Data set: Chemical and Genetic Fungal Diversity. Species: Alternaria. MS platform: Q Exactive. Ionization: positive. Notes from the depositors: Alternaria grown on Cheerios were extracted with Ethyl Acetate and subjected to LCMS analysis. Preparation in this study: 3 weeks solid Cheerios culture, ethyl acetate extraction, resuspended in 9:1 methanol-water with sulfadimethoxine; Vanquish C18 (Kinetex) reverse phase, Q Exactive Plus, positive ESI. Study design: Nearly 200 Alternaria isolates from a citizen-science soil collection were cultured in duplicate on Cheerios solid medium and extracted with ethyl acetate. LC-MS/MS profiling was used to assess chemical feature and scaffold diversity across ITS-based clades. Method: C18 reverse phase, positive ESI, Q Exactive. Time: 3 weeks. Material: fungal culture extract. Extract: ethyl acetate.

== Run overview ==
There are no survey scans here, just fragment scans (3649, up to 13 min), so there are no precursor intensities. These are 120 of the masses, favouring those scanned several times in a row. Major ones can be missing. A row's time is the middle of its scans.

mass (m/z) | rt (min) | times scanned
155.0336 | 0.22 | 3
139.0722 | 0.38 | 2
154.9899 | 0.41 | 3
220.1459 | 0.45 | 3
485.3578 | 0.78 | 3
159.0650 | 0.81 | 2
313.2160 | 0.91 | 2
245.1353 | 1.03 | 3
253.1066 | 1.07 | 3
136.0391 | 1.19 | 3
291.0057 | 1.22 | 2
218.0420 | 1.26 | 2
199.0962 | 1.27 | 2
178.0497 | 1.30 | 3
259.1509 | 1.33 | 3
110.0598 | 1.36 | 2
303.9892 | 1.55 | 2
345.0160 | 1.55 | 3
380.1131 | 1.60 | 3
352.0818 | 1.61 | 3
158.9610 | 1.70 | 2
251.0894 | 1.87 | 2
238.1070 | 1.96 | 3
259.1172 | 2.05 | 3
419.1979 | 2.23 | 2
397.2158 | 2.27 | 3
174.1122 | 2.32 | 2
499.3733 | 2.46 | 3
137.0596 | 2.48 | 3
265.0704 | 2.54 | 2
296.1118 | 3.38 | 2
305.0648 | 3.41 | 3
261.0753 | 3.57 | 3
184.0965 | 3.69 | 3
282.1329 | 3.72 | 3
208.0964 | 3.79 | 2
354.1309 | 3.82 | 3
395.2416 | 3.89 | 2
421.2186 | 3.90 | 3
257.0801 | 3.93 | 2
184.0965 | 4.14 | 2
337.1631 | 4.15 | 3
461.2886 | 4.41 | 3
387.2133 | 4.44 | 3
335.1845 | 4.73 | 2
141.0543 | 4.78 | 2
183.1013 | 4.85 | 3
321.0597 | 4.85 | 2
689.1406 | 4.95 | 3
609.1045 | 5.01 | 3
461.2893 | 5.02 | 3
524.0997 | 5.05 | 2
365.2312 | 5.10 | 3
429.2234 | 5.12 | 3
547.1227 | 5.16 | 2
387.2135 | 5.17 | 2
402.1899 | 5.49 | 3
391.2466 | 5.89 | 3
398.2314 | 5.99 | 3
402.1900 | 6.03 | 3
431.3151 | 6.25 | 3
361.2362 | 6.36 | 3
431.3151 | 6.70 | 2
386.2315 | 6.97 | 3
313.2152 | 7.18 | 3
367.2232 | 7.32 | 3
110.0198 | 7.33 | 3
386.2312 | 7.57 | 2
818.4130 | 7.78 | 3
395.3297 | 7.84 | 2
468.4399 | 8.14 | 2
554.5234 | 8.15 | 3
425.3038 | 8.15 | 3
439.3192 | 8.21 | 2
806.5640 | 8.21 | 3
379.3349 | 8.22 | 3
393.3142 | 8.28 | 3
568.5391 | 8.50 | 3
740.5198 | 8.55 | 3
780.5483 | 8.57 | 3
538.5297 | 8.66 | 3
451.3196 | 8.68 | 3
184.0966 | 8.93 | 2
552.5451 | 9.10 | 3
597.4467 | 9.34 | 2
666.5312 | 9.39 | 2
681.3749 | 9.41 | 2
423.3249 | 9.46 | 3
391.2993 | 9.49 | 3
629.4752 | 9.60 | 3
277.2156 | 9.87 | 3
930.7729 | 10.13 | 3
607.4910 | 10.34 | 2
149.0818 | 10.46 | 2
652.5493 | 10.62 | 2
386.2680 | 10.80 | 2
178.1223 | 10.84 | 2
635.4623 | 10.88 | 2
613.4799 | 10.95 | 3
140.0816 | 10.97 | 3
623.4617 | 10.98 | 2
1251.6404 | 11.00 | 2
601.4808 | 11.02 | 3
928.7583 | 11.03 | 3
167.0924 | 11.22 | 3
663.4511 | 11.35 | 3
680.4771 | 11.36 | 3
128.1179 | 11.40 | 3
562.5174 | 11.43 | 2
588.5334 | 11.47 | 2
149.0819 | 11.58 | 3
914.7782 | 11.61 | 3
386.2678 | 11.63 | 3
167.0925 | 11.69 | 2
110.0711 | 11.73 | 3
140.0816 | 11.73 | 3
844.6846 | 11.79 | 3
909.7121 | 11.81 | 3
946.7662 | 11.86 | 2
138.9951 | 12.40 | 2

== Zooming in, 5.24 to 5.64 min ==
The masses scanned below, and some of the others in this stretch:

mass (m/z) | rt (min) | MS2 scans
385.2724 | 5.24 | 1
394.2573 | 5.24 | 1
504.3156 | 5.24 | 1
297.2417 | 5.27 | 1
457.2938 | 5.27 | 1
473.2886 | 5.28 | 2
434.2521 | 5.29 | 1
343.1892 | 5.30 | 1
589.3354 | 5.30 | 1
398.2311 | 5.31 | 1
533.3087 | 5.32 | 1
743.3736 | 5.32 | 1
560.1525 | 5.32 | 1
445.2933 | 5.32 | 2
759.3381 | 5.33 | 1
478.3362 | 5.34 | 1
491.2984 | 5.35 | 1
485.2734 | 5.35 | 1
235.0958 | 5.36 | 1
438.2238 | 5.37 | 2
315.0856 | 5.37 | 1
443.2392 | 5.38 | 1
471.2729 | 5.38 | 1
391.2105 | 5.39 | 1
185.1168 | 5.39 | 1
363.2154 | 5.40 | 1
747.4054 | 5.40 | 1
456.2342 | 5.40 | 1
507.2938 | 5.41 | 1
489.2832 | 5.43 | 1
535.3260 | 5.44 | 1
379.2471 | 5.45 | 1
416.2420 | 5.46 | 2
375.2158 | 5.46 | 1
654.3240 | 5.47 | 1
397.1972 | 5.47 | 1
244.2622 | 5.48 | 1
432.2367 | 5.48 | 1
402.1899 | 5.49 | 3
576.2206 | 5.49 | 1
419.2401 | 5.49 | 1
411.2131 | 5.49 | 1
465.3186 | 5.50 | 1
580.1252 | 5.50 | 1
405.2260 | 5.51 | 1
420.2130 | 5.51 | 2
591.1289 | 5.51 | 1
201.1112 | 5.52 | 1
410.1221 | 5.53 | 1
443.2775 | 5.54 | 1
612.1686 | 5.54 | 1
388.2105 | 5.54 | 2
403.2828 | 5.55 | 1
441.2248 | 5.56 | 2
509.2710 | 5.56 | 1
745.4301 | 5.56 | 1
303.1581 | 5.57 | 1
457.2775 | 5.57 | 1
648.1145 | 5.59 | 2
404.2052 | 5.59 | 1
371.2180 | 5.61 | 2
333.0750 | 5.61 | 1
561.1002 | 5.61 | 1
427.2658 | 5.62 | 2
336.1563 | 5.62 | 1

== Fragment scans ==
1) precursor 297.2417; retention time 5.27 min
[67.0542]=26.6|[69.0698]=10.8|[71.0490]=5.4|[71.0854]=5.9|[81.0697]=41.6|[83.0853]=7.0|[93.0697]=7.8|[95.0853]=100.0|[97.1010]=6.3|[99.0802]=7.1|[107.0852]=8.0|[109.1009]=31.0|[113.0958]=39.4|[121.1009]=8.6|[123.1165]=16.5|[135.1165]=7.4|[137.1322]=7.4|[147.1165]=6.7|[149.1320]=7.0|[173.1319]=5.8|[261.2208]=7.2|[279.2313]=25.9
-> Ion formula C18H33O3+; adduct and structure open. Estimated probability 1.00.
Peak formulas, by exact mass: 279.2313 C18H31O2+ (H2O lost) | 261.2208 C18H29O+ (2 H2O lost) | 149.1320 C11H17+ | 147.1165 C11H15+ | 137.1322 C10H17+ | 135.1165 C10H15+ | 123.1165 C9H15+ | 113.0958 C7H13O+ | 109.1009 C8H13+ | 107.0852 C8H11+ | 99.0802 C6H11O+ | 97.1010 C7H13+ | 95.0853 C7H11+ | 93.0697 C7H9+ | 83.0853 C6H11+ | 81.0697 C6H9+ | 71.0854 C5H11+ | 71.0490 C4H7O+ | 69.0698 C5H9+ | 67.0542 C5H7+

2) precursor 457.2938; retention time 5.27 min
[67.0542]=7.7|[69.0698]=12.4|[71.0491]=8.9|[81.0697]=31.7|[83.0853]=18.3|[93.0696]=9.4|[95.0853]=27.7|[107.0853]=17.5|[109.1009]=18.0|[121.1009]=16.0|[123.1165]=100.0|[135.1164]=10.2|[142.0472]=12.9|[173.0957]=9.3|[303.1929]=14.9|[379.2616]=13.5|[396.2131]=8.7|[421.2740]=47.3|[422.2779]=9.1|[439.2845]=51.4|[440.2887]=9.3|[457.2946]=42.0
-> Best ion formula, uncertain: C28H41O5+. Estimated probability 0.80.
Peak formulas, by exact mass: 457.2946 precursor | 439.2845 C28H39O4+ (H2O lost) | 421.2740 C28H37O3+ (2 H2O lost) | 379.2616 C26H35O2+ (C2H6O3 lost) | 173.0957 C12H13O+ | 135.1164 C10H15+ | 123.1165 C9H15+ | 109.1009 C8H13+ | 107.0853 C8H11+ | 95.0853 C7H11+ | 93.0696 C7H9+ | 83.0853 C6H11+ | 81.0697 C6H9+ | 71.0491 C4H7O+ | 69.0698 C5H9+ | 67.0542 C5H7+

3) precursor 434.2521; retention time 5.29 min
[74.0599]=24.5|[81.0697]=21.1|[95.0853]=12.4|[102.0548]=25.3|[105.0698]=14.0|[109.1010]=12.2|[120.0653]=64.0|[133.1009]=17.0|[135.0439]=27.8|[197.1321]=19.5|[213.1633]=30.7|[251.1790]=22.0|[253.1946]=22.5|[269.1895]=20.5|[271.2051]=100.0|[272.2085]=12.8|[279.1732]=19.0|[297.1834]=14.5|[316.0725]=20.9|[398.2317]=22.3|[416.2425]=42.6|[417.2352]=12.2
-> C24H36NO6+; most likely C24H35NO6 as [M+H]+. No structure assigned. Estimated probability 0.87.
Peak formulas, by exact mass: 416.2425 C24H34NO5+ (H2O lost) | 398.2317 C24H32NO4+ (2 H2O lost) | 297.1834 C20H25O2+ | 271.2051 C19H27O+ | 269.1895 C19H25O+ | 253.1946 C19H25+ | 251.1790 C19H23+ | 213.1633 C16H21+ | 197.1321 C15H17+ | 135.0439 C8H7O2+ | 133.1009 C10H13+ | 120.0653 C4H10NO3+ | 109.1010 C8H13+ | 105.0698 C8H9+ | 102.0548 C4H8NO2+ | 95.0853 C7H11+ | 81.0697 C6H9+ | 74.0599 C3H8NO+

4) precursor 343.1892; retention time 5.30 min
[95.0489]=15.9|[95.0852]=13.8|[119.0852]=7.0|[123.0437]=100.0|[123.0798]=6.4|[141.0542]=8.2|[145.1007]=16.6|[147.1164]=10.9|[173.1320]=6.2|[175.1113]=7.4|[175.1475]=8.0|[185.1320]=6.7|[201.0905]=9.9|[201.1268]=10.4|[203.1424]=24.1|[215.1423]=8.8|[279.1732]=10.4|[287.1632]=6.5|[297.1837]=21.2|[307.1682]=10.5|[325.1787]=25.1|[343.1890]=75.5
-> Ion formula C21H27O4+; adduct and structure open. Estimated probability 1.00. Class: Prenol lipids.
Peak formulas, by exact mass: 343.1890 precursor | 325.1787 C21H25O3+ (H2O lost) | 307.1682 C21H23O2+ (2 H2O lost) | 297.1837 C20H25O2+ (CH2O2 lost) | 287.1632 C18H23O3+ (C3H4O lost) | 279.1732 C20H23O+ (CH2O2 + H2O lost) | 215.1423 C15H19O+ | 203.1424 C14H19O+ | 201.1268 C14H17O+ | 201.0905 C13H13O2+ | 185.1320 C14H17+ | 175.1475 C13H19+ | 175.1113 C12H15O+ | 173.1320 C13H17+ | 147.1164 C11H15+ | 145.1007 C11H13+ | 141.0542 C7H9O3+ | 123.0798 C8H11O+ | 123.0437 C7H7O2+ | 119.0852 C9H11+ | 95.0852 C7H11+ | 95.0489 C6H7O+

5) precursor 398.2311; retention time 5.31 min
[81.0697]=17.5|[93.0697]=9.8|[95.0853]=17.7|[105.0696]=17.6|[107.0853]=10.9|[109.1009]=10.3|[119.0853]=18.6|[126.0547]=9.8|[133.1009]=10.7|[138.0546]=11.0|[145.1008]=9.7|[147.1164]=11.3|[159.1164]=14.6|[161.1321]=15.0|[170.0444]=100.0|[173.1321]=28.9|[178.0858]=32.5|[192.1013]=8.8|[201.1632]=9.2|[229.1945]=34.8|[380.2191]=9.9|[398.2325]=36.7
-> Comes out with scan 3, and together they fit one molecule, C24H35NO6, as [M+H]+ there and [M+H-2H2O]+ here. So this ion is probably C24H32NO4+.
Peak formulas, by exact mass: 398.2325 precursor | 229.1945 C17H25+ | 201.1632 C15H21+ | 192.1013 C11H14NO2+ | 178.0858 C10H12NO2+ | 173.1321 C13H17+ | 170.0444 C7H8NO4+ | 161.1321 C12H17+ | 159.1164 C12H15+ | 147.1164 C11H15+ | 145.1008 C11H13+ | 138.0546 C7H8NO2+ | 133.1009 C10H13+ | 126.0547 C6H8NO2+ | 119.0853 C9H11+ | 109.1009 C8H13+ | 107.0853 C8H11+ | 105.0696 C8H9+ | 95.0853 C7H11+ | 93.0697 C7H9+ | 81.0697 C6H9+

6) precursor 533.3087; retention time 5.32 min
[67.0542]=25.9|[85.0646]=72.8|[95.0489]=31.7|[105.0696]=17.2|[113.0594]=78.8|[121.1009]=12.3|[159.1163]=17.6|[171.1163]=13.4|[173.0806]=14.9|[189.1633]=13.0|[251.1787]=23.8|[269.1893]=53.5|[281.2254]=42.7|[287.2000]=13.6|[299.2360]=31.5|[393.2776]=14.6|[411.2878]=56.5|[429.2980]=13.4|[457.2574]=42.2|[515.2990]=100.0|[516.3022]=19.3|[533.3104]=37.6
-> Ion formula C30H45O8+; adduct and structure open. Estimated probability 0.99.
Peak formulas, by exact mass: 533.3104 precursor | 515.2990 C30H43O7+ (H2O lost) | 457.2574 C27H37O6+ (C3H8O2 lost) | 429.2980 C27H41O4+ | 411.2878 C27H39O3+ | 393.2776 C27H37O2+ | 299.2360 C21H31O+ | 287.2000 C19H27O2+ | 281.2254 C21H29+ | 269.1893 C19H25O+ | 251.1787 C19H23+ | 189.1633 C14H21+ | 173.0806 C8H13O4+ | 171.1163 C13H15+ | 159.1163 C12H15+ | 113.0594 C6H9O2+ | 105.0696 C8H9+ | 95.0489 C6H7O+ | 85.0646 C5H9O+ | 67.0542 C5H7+

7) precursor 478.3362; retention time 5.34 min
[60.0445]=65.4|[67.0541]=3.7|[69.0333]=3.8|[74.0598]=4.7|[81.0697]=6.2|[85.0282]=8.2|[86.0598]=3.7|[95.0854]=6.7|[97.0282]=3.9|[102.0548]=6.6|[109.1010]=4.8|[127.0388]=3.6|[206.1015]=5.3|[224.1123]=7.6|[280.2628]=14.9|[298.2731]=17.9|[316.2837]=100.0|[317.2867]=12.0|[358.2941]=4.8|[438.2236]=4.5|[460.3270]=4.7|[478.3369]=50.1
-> Ion formula C24H48NO8+; adduct and structure open. Estimated probability 0.96. Class: Sphingolipids.
Peak formulas, by exact mass: 478.3369 precursor | 460.3270 C24H46NO7+ (H2O lost) | 358.2941 C20H40NO4+ | 316.2837 C18H38NO3+ | 298.2731 C18H36NO2+ | 280.2628 C18H34NO+ | 224.1123 C8H18NO6+ | 206.1015 C8H16NO5+ | 109.1010 C8H13+ | 102.0548 C4H8NO2+ | 95.0854 C7H11+ | 85.0282 C4H5O2+ | 81.0697 C6H9+ | 74.0598 C3H8NO+ | 60.0445 C2H6NO+

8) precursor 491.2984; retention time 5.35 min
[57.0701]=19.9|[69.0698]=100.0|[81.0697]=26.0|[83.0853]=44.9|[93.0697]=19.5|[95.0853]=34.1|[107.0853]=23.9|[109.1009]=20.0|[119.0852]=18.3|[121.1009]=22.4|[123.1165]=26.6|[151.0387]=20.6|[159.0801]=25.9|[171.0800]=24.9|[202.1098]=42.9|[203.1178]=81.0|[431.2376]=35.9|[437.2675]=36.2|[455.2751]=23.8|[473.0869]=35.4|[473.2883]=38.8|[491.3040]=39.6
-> Ion formula C28H43O7+; adduct and structure open. Estimated probability 0.98.
Peak formulas, by exact mass: 491.3040 precursor | 473.2883 C28H41O6+ (H2O lost) | 437.2675 C28H37O4+ (3 H2O lost) | 171.0800 C12H11O+ | 159.0801 C11H11O+ | 151.0387 C8H7O3+ | 123.1165 C9H15+ | 119.0852 C9H11+ | 109.1009 C8H13+ | 107.0853 C8H11+ | 95.0853 C7H11+ | 93.0697 C7H9+ | 83.0853 C6H11+ | 81.0697 C6H9+ | 69.0698 C5H9+ | 57.0701 C4H9+

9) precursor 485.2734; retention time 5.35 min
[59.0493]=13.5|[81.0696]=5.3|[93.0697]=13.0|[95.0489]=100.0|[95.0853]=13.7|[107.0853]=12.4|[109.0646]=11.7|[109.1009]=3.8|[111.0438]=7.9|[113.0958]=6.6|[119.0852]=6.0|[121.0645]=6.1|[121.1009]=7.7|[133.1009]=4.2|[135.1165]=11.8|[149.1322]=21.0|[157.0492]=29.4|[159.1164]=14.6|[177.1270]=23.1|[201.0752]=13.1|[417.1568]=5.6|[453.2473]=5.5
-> Ion formula C25H41O9+; adduct and structure open. Estimated probability 0.94.
Peak formulas, by exact mass: 453.2473 C24H37O8+ (CH4O lost) | 201.0752 C9H13O5+ | 177.1270 C12H17O+ | 159.1164 C12H15+ | 157.0492 C7H9O4+ | 149.1322 C11H17+ | 135.1165 C10H15+ | 133.1009 C10H13+ | 121.0645 C8H9O+ | 119.0852 C9H11+ | 113.0958 C7H13O+ | 111.0438 C6H7O2+ | 109.0646 C7H9O+ | 107.0853 C8H11+ | 95.0853 C7H11+ | 95.0489 C6H7O+ | 93.0697 C7H9+ | 81.0696 C6H9+ | 59.0493 C3H7O+

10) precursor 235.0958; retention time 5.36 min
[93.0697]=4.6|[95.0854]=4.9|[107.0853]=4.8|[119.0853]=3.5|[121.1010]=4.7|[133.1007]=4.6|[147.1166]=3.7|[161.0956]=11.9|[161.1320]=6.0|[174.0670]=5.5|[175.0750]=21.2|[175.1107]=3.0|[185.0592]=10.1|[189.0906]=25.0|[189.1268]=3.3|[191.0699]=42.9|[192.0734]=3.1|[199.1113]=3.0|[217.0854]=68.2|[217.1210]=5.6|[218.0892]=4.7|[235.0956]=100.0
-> C13H15O4+; most likely C13H14O4 as [M+H]+. No structure assigned. Estimated probability 0.82.
Peak formulas, by exact mass: 235.0956 precursor | 217.0854 C13H13O3+ (H2O lost) | 191.0699 C11H11O3+ (C2H4O lost) | 189.0906 C12H13O2+ (CH2O2 lost) | 185.0592 C12H9O2+ | 175.0750 C11H11O2+ (C2H4O2 lost) | 161.0956 C11H13O+ (C2H2O3 lost) | 147.1166 C11H15+ (C2O4 lost) | 133.1007 C10H13+ | 119.0853 C9H11+ | 107.0853 C8H11+ | 95.0854 C7H11+ | 93.0697 C7H9+

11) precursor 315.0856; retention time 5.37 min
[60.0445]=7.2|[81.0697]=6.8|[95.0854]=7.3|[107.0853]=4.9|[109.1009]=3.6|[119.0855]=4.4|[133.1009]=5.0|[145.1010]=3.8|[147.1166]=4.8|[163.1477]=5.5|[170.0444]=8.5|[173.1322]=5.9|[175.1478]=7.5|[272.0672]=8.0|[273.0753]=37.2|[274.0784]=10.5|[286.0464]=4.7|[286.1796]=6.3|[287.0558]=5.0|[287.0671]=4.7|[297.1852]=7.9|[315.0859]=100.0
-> C17H15O6+; most likely C17H14O6 as [M+H]+. No structure assigned.

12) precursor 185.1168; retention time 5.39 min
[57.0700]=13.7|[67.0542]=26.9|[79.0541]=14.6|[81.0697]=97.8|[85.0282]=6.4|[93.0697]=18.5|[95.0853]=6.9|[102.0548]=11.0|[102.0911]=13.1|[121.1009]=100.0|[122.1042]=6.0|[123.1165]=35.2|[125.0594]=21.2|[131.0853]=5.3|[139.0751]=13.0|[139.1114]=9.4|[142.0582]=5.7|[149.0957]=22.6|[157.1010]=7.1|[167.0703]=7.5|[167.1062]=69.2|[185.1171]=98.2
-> C10H17O3+; most likely C10H16O3 as [M+H]+. No structure assigned. Estimated probability 0.94.
Peak formulas, by exact mass: 185.1171 precursor | 167.1062 C10H15O2+ (H2O lost) | 149.0957 C10H13O+ (2 H2O lost) | 139.1114 C9H15O+ (CH2O2 lost) | 139.0751 C8H11O2+ (C2H6O lost) | 131.0853 C10H11+ (3 H2O lost) | 125.0594 C7H9O2+ (C3H8O lost) | 123.1165 C9H15+ (CH2O3 lost) | 95.0853 C7H11+ (C3H6O3 lost) | 93.0697 C7H9+ (C3H8O3 lost) | 85.0282 C4H5O2+ | 81.0697 C6H9+ | 79.0541 C6H7+ | 67.0542 C5H7+ | 57.0700 C4H9+

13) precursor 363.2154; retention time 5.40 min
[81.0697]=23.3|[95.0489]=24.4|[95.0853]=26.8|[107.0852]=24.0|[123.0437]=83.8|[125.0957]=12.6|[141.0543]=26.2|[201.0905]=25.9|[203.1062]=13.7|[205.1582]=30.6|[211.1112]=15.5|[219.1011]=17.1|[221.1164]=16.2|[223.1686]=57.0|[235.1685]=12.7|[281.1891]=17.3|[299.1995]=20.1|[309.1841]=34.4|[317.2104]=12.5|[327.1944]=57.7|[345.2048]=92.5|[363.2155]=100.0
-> C21H31O5+; most likely C21H30O5 as [M+H]+. No structure assigned. Estimated probability 0.97. Class: Prenol lipids.
Ranked candidates for C21H30O5 [M+H]+: Tricycloalternarene K, CC(CCCC(C)C1=CCC2(C)OC3=C(CC12)C(=O)CCC3O)C(=O)O, p=8% | CC(CCCC(C)C1=CCC2(C)OC3=C(CC12)C(=O)C(O)CC3)C(=O)O, p=4% | CC(C=O)=CCCC(C)C1=CCC(C)(O)C1CC1=C(O)CCC(O)C1=O, p=3% | not listed, p=85%
Peak formulas, by exact mass: 363.2155 precursor | 345.2048 C21H29O4+ (H2O lost) | 327.1944 C21H27O3+ (2 H2O lost) | 317.2104 C20H29O3+ (CH2O2 lost) | 309.1841 C21H25O2+ (3 H2O lost) | 299.1995 C20H27O2+ (CH2O2 + H2O lost) | 281.1891 C20H25O+ | 235.1685 C15H23O2+ | 223.1686 C14H23O2+ | 221.1164 C13H17O3+ | 219.1011 C13H15O3+ | 205.1582 C14H21O+ | 203.1062 C13H15O2+ | 201.0905 C13H13O2+ | 141.0543 C7H9O3+ | 125.0957 C8H13O+ | 123.0437 C7H7O2+ | 107.0852 C8H11+ | 95.0853 C7H11+ | 95.0489 C6H7O+ | 81.0697 C6H9+

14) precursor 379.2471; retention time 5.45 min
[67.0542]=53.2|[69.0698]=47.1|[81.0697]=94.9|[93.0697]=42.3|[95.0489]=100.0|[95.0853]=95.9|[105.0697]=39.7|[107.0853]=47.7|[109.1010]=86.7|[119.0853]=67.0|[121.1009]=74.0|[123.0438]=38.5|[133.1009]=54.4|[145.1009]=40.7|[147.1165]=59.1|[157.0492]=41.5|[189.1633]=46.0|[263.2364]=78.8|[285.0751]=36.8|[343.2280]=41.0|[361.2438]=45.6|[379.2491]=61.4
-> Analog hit: Androstane-3,17-diol | CC12CCC3C(CCC4CC(O)CCC43C)C1CCC2O | [M+H]+ | delta +86.0004 | +C3H2O3. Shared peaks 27, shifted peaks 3. So [M+H]+ of C22H34O5. Treat the relationship as a lead only.
Peak formulas, by exact mass: 379.2491 precursor | 157.0492 C7H9O4+ | 147.1165 C11H15+ | 145.1009 C11H13+ | 133.1009 C10H13+ | 119.0853 C9H11+ | 109.1010 C8H13+ | 107.0853 C8H11+ | 105.0697 C8H9+ | 95.0853 C7H11+ | 93.0697 C7H9+ | 81.0697 C6H9+ | 69.0698 C5H9+ | 67.0542 C5H7+

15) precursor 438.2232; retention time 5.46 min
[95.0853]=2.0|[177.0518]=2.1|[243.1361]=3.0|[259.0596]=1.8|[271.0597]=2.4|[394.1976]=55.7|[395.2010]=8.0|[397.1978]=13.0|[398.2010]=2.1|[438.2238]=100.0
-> C24H33NNaO5+; most likely C24H33NO5 as [M+Na]+. No structure assigned. Estimated probability 0.75.
Peak formulas, by exact mass: 438.2238 precursor | 397.1978 C22H30NaO5+ (C2H3N lost) | 394.1976 C22H29NNaO4+ (C2H4O lost) | 271.0597 C15H11O5+

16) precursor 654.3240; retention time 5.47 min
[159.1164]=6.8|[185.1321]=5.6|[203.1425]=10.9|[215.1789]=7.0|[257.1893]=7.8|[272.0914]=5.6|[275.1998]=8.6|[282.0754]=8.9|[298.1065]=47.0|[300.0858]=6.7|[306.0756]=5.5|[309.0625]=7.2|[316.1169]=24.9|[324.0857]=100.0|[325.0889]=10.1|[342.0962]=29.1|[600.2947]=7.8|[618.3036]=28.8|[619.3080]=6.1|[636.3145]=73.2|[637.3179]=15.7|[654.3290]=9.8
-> C36H48NO10+; most likely C36H47NO10 as [M+H]+. No structure assigned. Estimated probability 0.96. Class: Naphthalenes.
Peak formulas, by exact mass: 654.3290 precursor | 636.3145 C36H46NO9+ (H2O lost) | 618.3036 C36H44NO8+ (2 H2O lost) | 600.2947 C36H42NO7+ (3 H2O lost) | 342.0962 C18H16NO6+ | 324.0857 C18H14NO5+ | 316.1169 C17H18NO5+ | 306.0756 C18H12NO4+ | 300.0858 C16H14NO5+ | 298.1065 C17H16NO4+ | 282.0754 C16H12NO4+ | 275.1998 C18H27O2+ | 272.0914 C15H14NO4+ | 257.1893 C18H25O+ | 215.1789 C16H23+ | 203.1425 C14H19O+ | 185.1321 C14H17+ | 159.1164 C12H15+

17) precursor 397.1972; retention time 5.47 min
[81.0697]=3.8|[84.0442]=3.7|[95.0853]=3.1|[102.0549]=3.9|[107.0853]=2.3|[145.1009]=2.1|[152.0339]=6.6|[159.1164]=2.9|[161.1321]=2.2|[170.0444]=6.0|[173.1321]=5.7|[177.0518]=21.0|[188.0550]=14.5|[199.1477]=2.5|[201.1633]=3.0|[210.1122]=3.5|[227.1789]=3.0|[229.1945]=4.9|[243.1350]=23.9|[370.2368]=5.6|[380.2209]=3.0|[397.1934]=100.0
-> By mass alone: 173.1321 C13H17+, 170.0444 C7H8NO4+, 161.1321 C12H17+, 159.1164 C12H15+, 145.1009 C11H13+, 107.0853 C8H11+, 102.0549 C4H8NO2+, 95.0853 C7H11+, 84.0442 C4H6NO+, 81.0697 C6H9+.

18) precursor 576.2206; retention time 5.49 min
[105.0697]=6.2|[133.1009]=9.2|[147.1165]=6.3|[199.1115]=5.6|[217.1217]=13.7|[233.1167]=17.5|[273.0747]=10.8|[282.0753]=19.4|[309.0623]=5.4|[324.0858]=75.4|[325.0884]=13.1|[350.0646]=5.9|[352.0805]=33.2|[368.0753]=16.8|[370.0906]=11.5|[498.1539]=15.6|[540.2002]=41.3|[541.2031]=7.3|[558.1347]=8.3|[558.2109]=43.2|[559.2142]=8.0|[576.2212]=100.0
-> C32H34NO9+; most likely C32H33NO9 as [M+H]+. No structure assigned. This scan alone may not settle the call. Estimated probability 0.70.
Peak formulas, by exact mass: 576.2212 precursor | 558.2109 C32H32NO8+ (H2O lost) | 540.2002 C32H30NO7+ (2 H2O lost) | 498.1539 C29H24NO7+ | 370.0906 C19H16NO7+ | 368.0753 C19H14NO7+ | 352.0805 C19H14NO6+ | 350.0646 C19H12NO6+ | 324.0858 C18H14NO5+ | 282.0753 C16H12NO4+ | 273.0747 C15H13O5+ | 233.1167 C14H17O3+ | 217.1217 C14H17O2+ | 199.1115 C14H15O+ | 147.1165 C11H15+ | 133.1009 C10H13+ | 105.0697 C8H9+

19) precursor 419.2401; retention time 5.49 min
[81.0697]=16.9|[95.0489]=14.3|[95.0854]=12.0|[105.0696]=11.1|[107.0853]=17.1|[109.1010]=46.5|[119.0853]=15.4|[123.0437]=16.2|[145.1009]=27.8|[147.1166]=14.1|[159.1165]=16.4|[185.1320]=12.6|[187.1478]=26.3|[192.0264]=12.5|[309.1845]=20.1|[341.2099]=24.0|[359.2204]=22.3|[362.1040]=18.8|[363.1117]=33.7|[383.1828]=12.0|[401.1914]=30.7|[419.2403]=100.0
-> Best ion formula, uncertain: C24H35O6+. This scan alone may not settle the call. Estimated probability 0.86.
Ranked candidates: Skeletocutin E, CC1=C(CCCCCCCCCCCCCCC2=C(C)C(=O)OC2=O)C(=O)OC1=O as [M+H]+, p=19% | Skeletocutin J, CC1=C(CCCCCCCCCCCCCCC=C(CC(=O)O)C(=O)O)C(=O)OC1=O as [M+H-H2O]+, p=3% | CC(C)C1=CC23CCC4C(C)(C(=O)O)CCCC4(C)C2CC1C(C(=O)O)C3C(=O)O as [M+H]+, p=3% | not listed, p=75%
Peak formulas, by exact mass: 419.2403 precursor | 359.2204 C22H31O4+ (C2H4O2 lost) | 341.2099 C22H29O3+ (C2H6O3 lost) | 309.1845 C21H25O2+ | 187.1478 C14H19+ | 185.1320 C14H17+ | 159.1165 C12H15+ | 147.1166 C11H15+ | 145.1009 C11H13+ | 123.0437 C7H7O2+ | 119.0853 C9H11+ | 109.1010 C8H13+ | 107.0853 C8H11+ | 105.0696 C8H9+ | 95.0854 C7H11+ | 95.0489 C6H7O+ | 81.0697 C6H9+

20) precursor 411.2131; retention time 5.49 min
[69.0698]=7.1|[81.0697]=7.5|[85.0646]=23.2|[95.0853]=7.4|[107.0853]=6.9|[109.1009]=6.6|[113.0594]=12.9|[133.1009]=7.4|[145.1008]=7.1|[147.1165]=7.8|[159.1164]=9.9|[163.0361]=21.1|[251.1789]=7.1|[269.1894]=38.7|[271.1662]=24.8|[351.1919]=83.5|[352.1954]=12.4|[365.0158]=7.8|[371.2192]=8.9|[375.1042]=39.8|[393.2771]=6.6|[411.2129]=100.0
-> C23H32NaO5+; most likely C23H32O5 as [M+Na]+. No structure assigned. Estimated probability 0.89.
Peak formulas, by exact mass: 411.2129 precursor | 351.1919 C21H28NaO3+ (C2H4O2 lost) | 271.1662 C16H24NaO2+ | 269.1894 C19H25O+ | 251.1789 C19H23+ | 163.0361 C7H8NaO3+ | 159.1164 C12H15+ | 147.1165 C11H15+ | 145.1008 C11H13+ | 133.1009 C10H13+ | 113.0594 C6H9O2+ | 109.1009 C8H13+ | 107.0853 C8H11+ | 95.0853 C7H11+ | 85.0646 C5H9O+ | 81.0697 C6H9+ | 69.0698 C5H9+

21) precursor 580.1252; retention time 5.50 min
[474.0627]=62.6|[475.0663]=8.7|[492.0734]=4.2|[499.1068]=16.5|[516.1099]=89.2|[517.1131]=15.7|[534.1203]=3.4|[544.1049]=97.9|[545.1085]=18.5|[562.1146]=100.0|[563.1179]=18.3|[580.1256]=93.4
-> Neutral losses: H2O to 562.1146, 2 H2O to 544.1049, CH2O2 + H2O to 516.1099.

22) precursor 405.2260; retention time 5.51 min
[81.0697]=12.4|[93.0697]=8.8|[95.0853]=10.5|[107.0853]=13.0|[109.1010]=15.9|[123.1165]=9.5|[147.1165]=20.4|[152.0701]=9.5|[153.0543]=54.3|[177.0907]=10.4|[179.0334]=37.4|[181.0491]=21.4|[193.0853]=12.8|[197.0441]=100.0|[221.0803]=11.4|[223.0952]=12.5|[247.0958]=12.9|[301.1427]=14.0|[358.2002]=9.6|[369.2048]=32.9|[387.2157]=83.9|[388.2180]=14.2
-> Ion formula C23H33O6+; adduct and structure open. Estimated probability 0.94.
Peak formulas, by exact mass: 387.2157 C23H31O5+ (H2O lost) | 369.2048 C23H29O4+ (2 H2O lost) | 301.1427 C18H21O4+ | 247.0958 C14H15O4+ | 223.0952 C12H15O4+ | 221.0803 C12H13O4+ | 197.0441 C9H9O5+ | 193.0853 C11H13O3+ | 181.0491 C9H9O4+ | 179.0334 C9H7O4+ | 177.0907 C11H13O2+ | 153.0543 C8H9O3+ | 147.1165 C11H15+ | 123.1165 C9H15+ | 109.1010 C8H13+ | 107.0853 C8H11+ | 95.0853 C7H11+ | 93.0697 C7H9+ | 81.0697 C6H9+

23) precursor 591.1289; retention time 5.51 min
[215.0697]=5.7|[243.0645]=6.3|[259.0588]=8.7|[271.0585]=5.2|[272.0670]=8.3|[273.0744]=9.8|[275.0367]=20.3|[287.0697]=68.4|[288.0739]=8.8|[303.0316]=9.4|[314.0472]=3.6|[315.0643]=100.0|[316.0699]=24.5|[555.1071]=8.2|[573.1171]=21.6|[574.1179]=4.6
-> C34H23O10+; most likely C34H22O10 as [M+H]+. No structure assigned. Estimated probability 0.71.
Peak formulas, by exact mass: 573.1171 C34H21O9+ (H2O lost) | 555.1071 C34H19O8+ (2 H2O lost) | 315.0643 C20H11O4+ | 287.0697 C19H11O3+ | 273.0744 C15H13O5+ | 259.0588 C14H11O5+ | 243.0645 C14H11O4+ | 215.0697 C13H11O3+

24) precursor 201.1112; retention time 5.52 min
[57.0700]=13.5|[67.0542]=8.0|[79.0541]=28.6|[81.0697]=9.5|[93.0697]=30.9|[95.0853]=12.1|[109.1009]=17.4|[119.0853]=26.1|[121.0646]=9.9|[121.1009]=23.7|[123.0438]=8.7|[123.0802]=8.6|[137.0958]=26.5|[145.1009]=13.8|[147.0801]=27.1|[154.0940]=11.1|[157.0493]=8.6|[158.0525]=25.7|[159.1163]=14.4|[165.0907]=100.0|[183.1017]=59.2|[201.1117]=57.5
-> Ion formula C10H17O4+; adduct and structure open. Estimated probability 1.00.
Peak formulas, by exact mass: 201.1117 precursor | 183.1017 C10H15O3+ (H2O lost) | 165.0907 C10H13O2+ (2 H2O lost) | 157.0493 C7H9O4+ (C3H8 lost) | 147.0801 C10H11O+ (3 H2O lost) | 137.0958 C9H13O+ (CH2O2 + H2O lost) | 123.0802 C8H11O+ (C2H6O3 lost) | 123.0438 C7H7O2+ | 121.0646 C8H9O+ | 119.0853 C9H11+ | 109.1009 C8H13+ (C2H4O4 lost) | 95.0853 C7H11+ | 93.0697 C7H9+ | 81.0697 C6H9+ | 79.0541 C6H7+ | 67.0542 C5H7+ | 57.0700 C4H9+

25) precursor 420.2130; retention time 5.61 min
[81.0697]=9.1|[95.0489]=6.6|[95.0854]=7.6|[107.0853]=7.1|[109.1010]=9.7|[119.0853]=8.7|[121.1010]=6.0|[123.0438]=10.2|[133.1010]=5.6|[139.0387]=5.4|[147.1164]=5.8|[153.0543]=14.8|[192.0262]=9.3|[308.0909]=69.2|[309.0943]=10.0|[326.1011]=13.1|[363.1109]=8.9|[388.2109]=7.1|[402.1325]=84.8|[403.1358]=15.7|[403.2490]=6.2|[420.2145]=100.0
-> Best ion formula, uncertain: C24H31NNaO4+. This scan alone may not settle the call.

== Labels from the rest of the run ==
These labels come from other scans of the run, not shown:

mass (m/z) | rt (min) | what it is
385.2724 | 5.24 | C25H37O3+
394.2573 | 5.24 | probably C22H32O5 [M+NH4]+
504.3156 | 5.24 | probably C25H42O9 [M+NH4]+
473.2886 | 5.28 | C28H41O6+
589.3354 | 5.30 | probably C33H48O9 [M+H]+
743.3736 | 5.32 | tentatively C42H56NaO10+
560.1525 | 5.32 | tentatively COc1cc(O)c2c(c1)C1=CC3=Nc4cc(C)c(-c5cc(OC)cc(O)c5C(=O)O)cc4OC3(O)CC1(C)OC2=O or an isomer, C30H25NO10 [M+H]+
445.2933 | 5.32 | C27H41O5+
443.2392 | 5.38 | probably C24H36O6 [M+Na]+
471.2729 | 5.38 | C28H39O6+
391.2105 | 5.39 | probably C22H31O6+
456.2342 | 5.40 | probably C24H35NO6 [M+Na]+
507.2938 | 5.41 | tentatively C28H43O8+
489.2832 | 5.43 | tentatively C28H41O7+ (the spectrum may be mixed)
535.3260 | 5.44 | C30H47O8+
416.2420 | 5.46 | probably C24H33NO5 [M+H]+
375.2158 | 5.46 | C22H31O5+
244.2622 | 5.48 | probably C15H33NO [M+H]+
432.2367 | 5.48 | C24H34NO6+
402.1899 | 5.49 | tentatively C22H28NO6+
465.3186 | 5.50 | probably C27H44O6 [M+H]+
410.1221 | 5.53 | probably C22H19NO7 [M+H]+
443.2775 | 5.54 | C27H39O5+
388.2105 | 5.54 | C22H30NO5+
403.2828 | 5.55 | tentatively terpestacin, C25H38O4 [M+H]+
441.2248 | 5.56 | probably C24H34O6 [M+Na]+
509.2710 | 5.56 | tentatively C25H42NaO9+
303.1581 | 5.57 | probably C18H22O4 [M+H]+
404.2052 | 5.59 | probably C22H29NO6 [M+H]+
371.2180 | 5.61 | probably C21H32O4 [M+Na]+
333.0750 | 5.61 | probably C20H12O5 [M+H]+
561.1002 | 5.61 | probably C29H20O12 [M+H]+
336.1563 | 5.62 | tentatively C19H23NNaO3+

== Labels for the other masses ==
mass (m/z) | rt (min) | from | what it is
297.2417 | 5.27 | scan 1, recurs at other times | C18H33O3+ (perhaps background, or a peak's tail)
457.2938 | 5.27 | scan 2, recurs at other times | tentatively C28H41O5+ (perhaps background, or a peak's tail)
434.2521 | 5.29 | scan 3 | probably C24H35NO6 [M+H]+
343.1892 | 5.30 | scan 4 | C21H27O4+
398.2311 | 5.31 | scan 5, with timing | probably [M+H-2H2O]+ of the molecule that gives 434.2521 (C24H35NO6)
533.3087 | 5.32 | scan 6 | C30H45O8+
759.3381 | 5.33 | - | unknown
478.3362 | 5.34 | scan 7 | C24H48NO8+
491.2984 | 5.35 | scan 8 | C28H43O7+
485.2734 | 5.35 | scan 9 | C25H41O9+
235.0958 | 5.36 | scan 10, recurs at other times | probably C13H14O4 [M+H]+ (perhaps background, or a peak's tail)
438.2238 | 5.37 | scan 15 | probably C24H33NO5 [M+Na]+
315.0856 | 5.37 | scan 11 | probably C17H14O6 [M+H]+
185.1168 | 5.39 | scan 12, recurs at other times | probably C10H16O3 [M+H]+ (perhaps background, or a peak's tail)
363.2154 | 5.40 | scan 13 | probably C21H30O5 [M+H]+
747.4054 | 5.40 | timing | probably [2M+Na]+ of the molecule that gives 363.2154 (C21H30O5)
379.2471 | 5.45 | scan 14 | probably C22H34O5 [M+H]+
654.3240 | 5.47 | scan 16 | probably C36H47NO10 [M+H]+
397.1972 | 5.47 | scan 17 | unknown
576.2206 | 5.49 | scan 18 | probably C32H33NO9 [M+H]+
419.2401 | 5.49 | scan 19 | tentatively C24H35O6+
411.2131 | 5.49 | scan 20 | probably C23H32O5 [M+Na]+
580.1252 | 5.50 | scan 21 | unknown
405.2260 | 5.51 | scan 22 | C23H33O6+
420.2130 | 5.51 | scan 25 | tentatively C24H31NNaO4+
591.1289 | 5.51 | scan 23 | probably C34H22O10 [M+H]+
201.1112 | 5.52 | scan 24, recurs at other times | C10H17O4+ (perhaps background, or a peak's tail)
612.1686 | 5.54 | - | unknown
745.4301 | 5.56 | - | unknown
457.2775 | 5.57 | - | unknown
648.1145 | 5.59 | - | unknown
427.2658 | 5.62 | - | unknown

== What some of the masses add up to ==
- At 5.29 min, 2 masses probably come from one molecule, C24H35NO6: 434.2521 [M+H]+ and 398.2311 [M+H-2H2O]+.
- At 5.40 min, 2 masses probably come from one molecule, C21H30O5: 363.2154 [M+H]+ and 747.4054 [2M+Na]+.